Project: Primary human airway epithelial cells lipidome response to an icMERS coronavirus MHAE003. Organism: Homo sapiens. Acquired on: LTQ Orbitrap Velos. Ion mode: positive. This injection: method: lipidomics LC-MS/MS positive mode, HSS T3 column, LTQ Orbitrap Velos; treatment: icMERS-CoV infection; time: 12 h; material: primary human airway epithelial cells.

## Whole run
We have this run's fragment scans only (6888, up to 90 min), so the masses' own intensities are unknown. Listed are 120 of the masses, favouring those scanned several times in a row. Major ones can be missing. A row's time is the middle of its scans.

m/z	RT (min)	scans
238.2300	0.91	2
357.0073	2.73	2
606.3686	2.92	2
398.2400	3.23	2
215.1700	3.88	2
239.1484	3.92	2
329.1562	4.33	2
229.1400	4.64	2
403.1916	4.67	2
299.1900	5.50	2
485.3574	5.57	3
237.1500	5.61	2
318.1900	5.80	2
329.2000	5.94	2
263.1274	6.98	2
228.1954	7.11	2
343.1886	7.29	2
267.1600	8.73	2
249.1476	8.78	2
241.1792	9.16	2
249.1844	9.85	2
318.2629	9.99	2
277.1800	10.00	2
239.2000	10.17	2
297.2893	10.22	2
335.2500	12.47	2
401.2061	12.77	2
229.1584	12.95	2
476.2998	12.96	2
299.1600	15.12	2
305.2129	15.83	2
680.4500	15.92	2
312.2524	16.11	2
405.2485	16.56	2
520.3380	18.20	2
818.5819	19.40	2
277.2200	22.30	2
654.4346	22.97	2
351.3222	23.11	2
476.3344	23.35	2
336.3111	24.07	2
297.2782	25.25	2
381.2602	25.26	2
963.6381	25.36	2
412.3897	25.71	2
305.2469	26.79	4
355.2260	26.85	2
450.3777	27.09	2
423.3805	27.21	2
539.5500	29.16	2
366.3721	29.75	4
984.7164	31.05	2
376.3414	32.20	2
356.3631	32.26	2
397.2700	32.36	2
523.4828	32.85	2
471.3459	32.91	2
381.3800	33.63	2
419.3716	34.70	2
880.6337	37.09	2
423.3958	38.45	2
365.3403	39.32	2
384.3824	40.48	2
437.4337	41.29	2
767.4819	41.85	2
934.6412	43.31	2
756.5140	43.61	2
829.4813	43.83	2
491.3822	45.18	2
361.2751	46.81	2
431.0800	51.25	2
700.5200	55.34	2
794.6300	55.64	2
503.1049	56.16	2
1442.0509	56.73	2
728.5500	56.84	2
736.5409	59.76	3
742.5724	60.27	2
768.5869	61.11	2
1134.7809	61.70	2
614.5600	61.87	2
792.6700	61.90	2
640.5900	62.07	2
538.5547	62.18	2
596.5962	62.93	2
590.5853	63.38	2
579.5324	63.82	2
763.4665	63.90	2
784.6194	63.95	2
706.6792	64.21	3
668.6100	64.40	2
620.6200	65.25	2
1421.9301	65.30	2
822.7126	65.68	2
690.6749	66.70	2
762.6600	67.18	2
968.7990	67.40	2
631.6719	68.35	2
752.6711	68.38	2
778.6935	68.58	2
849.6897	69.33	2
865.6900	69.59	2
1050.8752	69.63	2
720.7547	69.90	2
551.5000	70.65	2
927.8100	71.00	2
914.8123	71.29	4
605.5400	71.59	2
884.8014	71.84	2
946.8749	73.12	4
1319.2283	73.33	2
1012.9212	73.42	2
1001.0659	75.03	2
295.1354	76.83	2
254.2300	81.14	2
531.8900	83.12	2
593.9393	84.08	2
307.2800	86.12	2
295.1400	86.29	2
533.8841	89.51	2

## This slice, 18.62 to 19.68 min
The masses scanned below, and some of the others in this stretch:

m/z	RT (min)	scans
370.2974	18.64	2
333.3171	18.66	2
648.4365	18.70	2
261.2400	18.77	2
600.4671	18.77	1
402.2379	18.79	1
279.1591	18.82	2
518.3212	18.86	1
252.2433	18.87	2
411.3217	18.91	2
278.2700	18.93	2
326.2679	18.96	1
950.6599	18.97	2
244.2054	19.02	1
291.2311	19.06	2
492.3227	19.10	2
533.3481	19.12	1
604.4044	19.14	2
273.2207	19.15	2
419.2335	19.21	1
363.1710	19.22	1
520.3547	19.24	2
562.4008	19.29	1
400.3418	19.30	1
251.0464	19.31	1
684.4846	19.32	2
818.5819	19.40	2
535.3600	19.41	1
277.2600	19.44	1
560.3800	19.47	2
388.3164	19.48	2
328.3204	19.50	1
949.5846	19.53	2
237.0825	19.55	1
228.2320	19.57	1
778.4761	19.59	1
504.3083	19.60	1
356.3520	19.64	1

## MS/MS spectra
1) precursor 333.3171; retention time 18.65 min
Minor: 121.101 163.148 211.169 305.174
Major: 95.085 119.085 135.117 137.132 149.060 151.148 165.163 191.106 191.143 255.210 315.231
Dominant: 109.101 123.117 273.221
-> Low-mass fragments fit 137.132 C10H17+, 135.117 C10H15+, 123.117 C9H15+, 109.101 C8H13+, 95.085 C7H11+.

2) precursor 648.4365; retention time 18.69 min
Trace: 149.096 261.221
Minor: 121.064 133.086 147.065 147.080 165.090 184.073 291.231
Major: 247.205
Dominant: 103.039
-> Low-mass fragments fit 103.039 C4H7O3+. Formula candidates: C37H63NO6P+ 0.49.

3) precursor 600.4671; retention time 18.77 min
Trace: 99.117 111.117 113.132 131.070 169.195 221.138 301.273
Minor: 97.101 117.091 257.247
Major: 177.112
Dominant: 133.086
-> Polidocanol, CCCCCCCCCCCCOCCOCCOCCOCCOCCOCCOCCOCCOCCO or a close isomer (C30H62O10, [M+NH4]+). Estimated probability 0.90. Class: Organooxygen compounds.

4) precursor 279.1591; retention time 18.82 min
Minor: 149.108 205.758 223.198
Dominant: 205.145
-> Composition C16H23O4+; not identified further. A better scan would help confirm this.

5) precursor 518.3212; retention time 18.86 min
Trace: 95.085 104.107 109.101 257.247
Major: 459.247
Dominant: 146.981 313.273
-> Precursor loses C3H9N to 459.247. A weak lead: LPC 16:0, C24H50NO7P, [M+Na]+. Estimated probability 0.64.

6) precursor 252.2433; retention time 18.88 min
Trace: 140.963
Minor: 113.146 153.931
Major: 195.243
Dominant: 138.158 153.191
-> Composition C15H30N3+; not identified further. A better scan would help confirm this. Much of the strong signal is not assigned to this ion.

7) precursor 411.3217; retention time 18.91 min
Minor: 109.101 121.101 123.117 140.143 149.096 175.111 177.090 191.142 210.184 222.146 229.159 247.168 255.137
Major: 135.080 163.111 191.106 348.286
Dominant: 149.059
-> Low-mass fragments fit 149.096 C10H13O+, 140.143 C9H18N+, 123.117 C9H15+, 121.101 C9H13+, 109.101 C8H13+.

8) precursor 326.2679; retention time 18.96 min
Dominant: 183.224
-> Tentative composition C19H36NO3+. A better scan would help confirm this. Much of the strong signal is not assigned to this ion.

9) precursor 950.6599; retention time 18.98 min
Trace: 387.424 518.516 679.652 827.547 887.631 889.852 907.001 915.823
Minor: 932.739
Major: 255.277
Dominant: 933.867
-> Tentative composition C46H96NO18+. A better scan would help confirm this. Much of the strong signal is not assigned to this ion.

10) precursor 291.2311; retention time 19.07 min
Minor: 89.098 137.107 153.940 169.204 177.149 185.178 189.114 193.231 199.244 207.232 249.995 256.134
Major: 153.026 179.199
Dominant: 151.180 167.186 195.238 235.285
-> Composition C19H31O2+; not identified further. A better scan would help confirm this. Much of the strong signal is not assigned to this ion.

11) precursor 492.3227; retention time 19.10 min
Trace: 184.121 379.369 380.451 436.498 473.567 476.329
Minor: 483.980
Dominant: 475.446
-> Tentative composition C28H47NO4P+. A better scan would help confirm this. Much of the strong signal is not assigned to this ion.

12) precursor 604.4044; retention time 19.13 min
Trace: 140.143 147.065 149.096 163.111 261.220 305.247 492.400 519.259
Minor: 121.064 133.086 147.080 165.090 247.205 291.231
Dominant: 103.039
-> [M+NH4]+ of C31H54O10; best candidate, uncertain: CCCCCCCCCc1ccc(OCCOCCOCCOCCOCCOCCOCCOCC(=O)O)cc1. Estimated probability 0.64.
Ranked candidates for C31H54O10 [M+NH4]+:
  CCCCCCCCCc1ccc(OCCOCCOCCOCCOCCOCCOCCOCC(=O)O)cc1 (64%)
  CCC(C)CCC(CC)c1ccc(OCCOCCOCCOCCOCCOCCOCCOCC(=O)O)cc1 (6%)
  none of these (30%)

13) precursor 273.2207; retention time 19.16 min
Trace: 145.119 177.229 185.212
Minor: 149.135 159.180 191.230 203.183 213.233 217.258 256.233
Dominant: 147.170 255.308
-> Composition C19H29O+; not identified further. A better scan would help confirm this. Much of the strong signal is not assigned to this ion.

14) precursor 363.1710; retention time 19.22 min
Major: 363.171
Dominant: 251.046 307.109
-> Precursor loses C4H8 to 307.109. Likely formula C20H27O4P ([M+H]+, ion C20H28O4P+). Estimated probability 0.72. Class: Organic phosphoric acids and derivatives.
Ranked candidates for C20H27O4P [M+H]+:
  bis(4-tert-butylphenyl) hydrogen phosphate, CC(C)(C)c1ccc(OP(=O)(O)Oc2ccc(C(C)(C)C)cc2)cc1 (28%)
  bis(2-tert-butylphenyl) hydrogen phosphate, CC(C)(C)c1ccccc1OP(=O)(O)Oc1ccccc1C(C)(C)C (8%)
  none of these (64%)

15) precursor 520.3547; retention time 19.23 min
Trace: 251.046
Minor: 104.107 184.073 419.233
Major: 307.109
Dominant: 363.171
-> [M+NH4]+ of C30H47O4P; best candidate, uncertain: bis(2,4-ditert-butylphenyl) ethyl phosphate, CCOP(=O)(Oc1ccc(C(C)(C)C)cc1C(C)(C)C)Oc1ccc(C(C)(C)C)cc1C(C)(C)C. Estimated probability 0.62.
Ranked candidates for C30H47O4P [M+NH4]+:
  bis(2,4-ditert-butylphenyl) ethyl phosphate, CCOP(=O)(Oc1ccc(C(C)(C)C)cc1C(C)(C)C)Oc1ccc(C(C)(C)C)cc1C(C)(C)C (62%)
  none of these (38%)

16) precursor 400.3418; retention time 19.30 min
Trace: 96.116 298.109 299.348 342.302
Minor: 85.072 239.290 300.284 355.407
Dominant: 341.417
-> Tentative composition C23H46NO4+. Much of the strong signal is not assigned to this ion.

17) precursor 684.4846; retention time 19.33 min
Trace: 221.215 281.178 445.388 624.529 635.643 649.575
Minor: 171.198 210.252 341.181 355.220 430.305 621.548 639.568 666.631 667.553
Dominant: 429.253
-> Likely siloxane background ion. A better scan would help confirm this. Estimated probability 0.93.

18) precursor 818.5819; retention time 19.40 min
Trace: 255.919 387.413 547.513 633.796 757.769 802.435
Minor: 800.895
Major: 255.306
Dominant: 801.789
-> Composition C40H84NO15+; not identified further. A better scan would help confirm this. Much of the strong signal is not assigned to this ion.

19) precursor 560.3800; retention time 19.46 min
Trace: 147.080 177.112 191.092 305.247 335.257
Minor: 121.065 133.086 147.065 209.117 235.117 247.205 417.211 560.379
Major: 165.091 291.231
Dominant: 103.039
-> [M+NH4]+ of C29H50O9; a weak lead is CCCCCCCCCc1ccc(OCCOCCOCCOCCOCCOCCOCC(=O)O)cc1 or something close to it. Estimated probability 0.50.
Ranked candidates for C29H50O9 [M+NH4]+:
  CCCCCCCCCc1ccc(OCCOCCOCCOCCOCCOCCOCC(=O)O)cc1 (20%)
  CCC(C)CCC(CC)c1ccc(OCCOCCOCCOCCOCCOCCOCC(=O)O)cc1 (6%)
  none of these (74%)

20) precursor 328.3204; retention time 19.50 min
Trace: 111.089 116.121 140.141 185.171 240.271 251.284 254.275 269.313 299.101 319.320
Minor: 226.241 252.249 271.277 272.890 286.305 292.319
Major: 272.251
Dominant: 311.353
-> Composition C20H42NO2+; not identified further. Much of the strong signal is not assigned to this ion.

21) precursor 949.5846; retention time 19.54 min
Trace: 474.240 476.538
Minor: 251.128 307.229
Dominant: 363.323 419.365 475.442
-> Tentative composition C56H87O8P2+. A better scan would help confirm this. Estimated probability 0.74.
Ranked candidates for C28H43O4P [2M+H]+:
  bis(2,4-ditert-butylphenyl) hydrogen phosphate, CC(C)(C)c1ccc(OP(=O)(O)Oc2ccc(C(C)(C)C)cc2C(C)(C)C)c(C(C)(C)C)c1 (29%)
  bis(2,6-ditert-butylphenyl) hydrogen phosphate, CC(C)(C)c1cccc(C(C)(C)C)c1OP(=O)(O)Oc1c(C(C)(C)C)cccc1C(C)(C)C (3%)
  none of these (68%)

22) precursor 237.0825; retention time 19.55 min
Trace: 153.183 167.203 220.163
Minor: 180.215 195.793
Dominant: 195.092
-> Likely inorganic or metal-containing ion. A better scan would help confirm this. Estimated probability 0.91.

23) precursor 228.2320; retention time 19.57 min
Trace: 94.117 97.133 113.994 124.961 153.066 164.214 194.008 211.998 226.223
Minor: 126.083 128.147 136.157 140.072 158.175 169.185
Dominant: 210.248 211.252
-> Tentative composition C14H30NO+. A better scan would help confirm this. Much of the strong signal is not assigned to this ion.

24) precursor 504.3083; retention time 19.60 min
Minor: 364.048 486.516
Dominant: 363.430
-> Tentative composition C25H47NO7P+. A better scan would help confirm this. Much of the strong signal is not assigned to this ion.

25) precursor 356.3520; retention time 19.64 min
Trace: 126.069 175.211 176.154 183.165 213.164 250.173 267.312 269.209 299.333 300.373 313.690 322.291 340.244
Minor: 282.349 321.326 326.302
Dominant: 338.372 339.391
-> Tentative composition C22H46NO2+. Much of the strong signal is not assigned to this ion.

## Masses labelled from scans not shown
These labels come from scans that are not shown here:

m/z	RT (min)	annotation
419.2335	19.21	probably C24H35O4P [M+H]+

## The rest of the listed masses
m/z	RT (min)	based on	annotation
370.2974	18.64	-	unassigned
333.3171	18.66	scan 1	unassigned
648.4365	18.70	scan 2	unassigned
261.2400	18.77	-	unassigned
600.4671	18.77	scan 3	Polidocanol or an isomer, C30H62O10 [M+NH4]+, usually a lab contaminant
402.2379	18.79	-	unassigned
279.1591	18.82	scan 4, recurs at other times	probably C16H23O4+ (perhaps background, or a peak's tail)
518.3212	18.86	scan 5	tentatively LPC 16:0, C24H50NO7P [M+Na]+
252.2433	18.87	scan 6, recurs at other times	probably C15H30N3+ (the spectrum may be mixed) (perhaps background, or a peak's tail)
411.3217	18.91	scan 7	unassigned
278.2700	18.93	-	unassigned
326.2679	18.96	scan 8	tentatively C19H36NO3+ (the spectrum may be mixed)
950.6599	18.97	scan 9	tentatively C46H96NO18+ (the spectrum may be mixed)
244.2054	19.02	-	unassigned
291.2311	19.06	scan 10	probably C19H31O2+ (the spectrum may be mixed)
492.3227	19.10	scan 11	tentatively C28H47NO4P+ (the spectrum may be mixed)
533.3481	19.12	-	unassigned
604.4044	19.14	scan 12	tentatively CCCCCCCCCc1ccc(OCCOCCOCCOCCOCCOCCOCCOCC(=O)O)cc1, C31H54O10 [M+NH4]+, usually a lab contaminant
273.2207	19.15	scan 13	probably C19H29O+ (the spectrum may be mixed)
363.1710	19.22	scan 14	probably C20H27O4P [M+H]+
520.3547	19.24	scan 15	tentatively bis(2,4-ditert-butylphenyl) ethyl phosphate, C30H47O4P [M+NH4]+, usually a lab contaminant
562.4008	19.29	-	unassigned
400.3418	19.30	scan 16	tentatively C23H46NO4+ (the spectrum may be mixed)
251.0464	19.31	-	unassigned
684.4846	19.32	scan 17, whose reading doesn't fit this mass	unassigned
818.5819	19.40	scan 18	probably C40H84NO15+ (the spectrum may be mixed)
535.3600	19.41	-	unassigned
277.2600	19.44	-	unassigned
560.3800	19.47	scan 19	tentatively CCCCCCCCCc1ccc(OCCOCCOCCOCCOCCOCCOCC(=O)O)cc1 or an isomer, C29H50O9 [M+NH4]+, usually a lab contaminant
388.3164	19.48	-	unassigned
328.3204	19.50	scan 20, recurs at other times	probably C20H42NO2+ (the spectrum may be mixed) (perhaps background, or a peak's tail)
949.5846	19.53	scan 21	tentatively C56H87O8P2+
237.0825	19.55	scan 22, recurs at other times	probably an inorganic or metal-containing ion (perhaps background, or a peak's tail)
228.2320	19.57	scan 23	tentatively C14H30NO+ (the spectrum may be mixed)
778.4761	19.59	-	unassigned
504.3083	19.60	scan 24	tentatively C25H47NO7P+ (the spectrum may be mixed)
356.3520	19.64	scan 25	tentatively C22H46NO2+ (the spectrum may be mixed)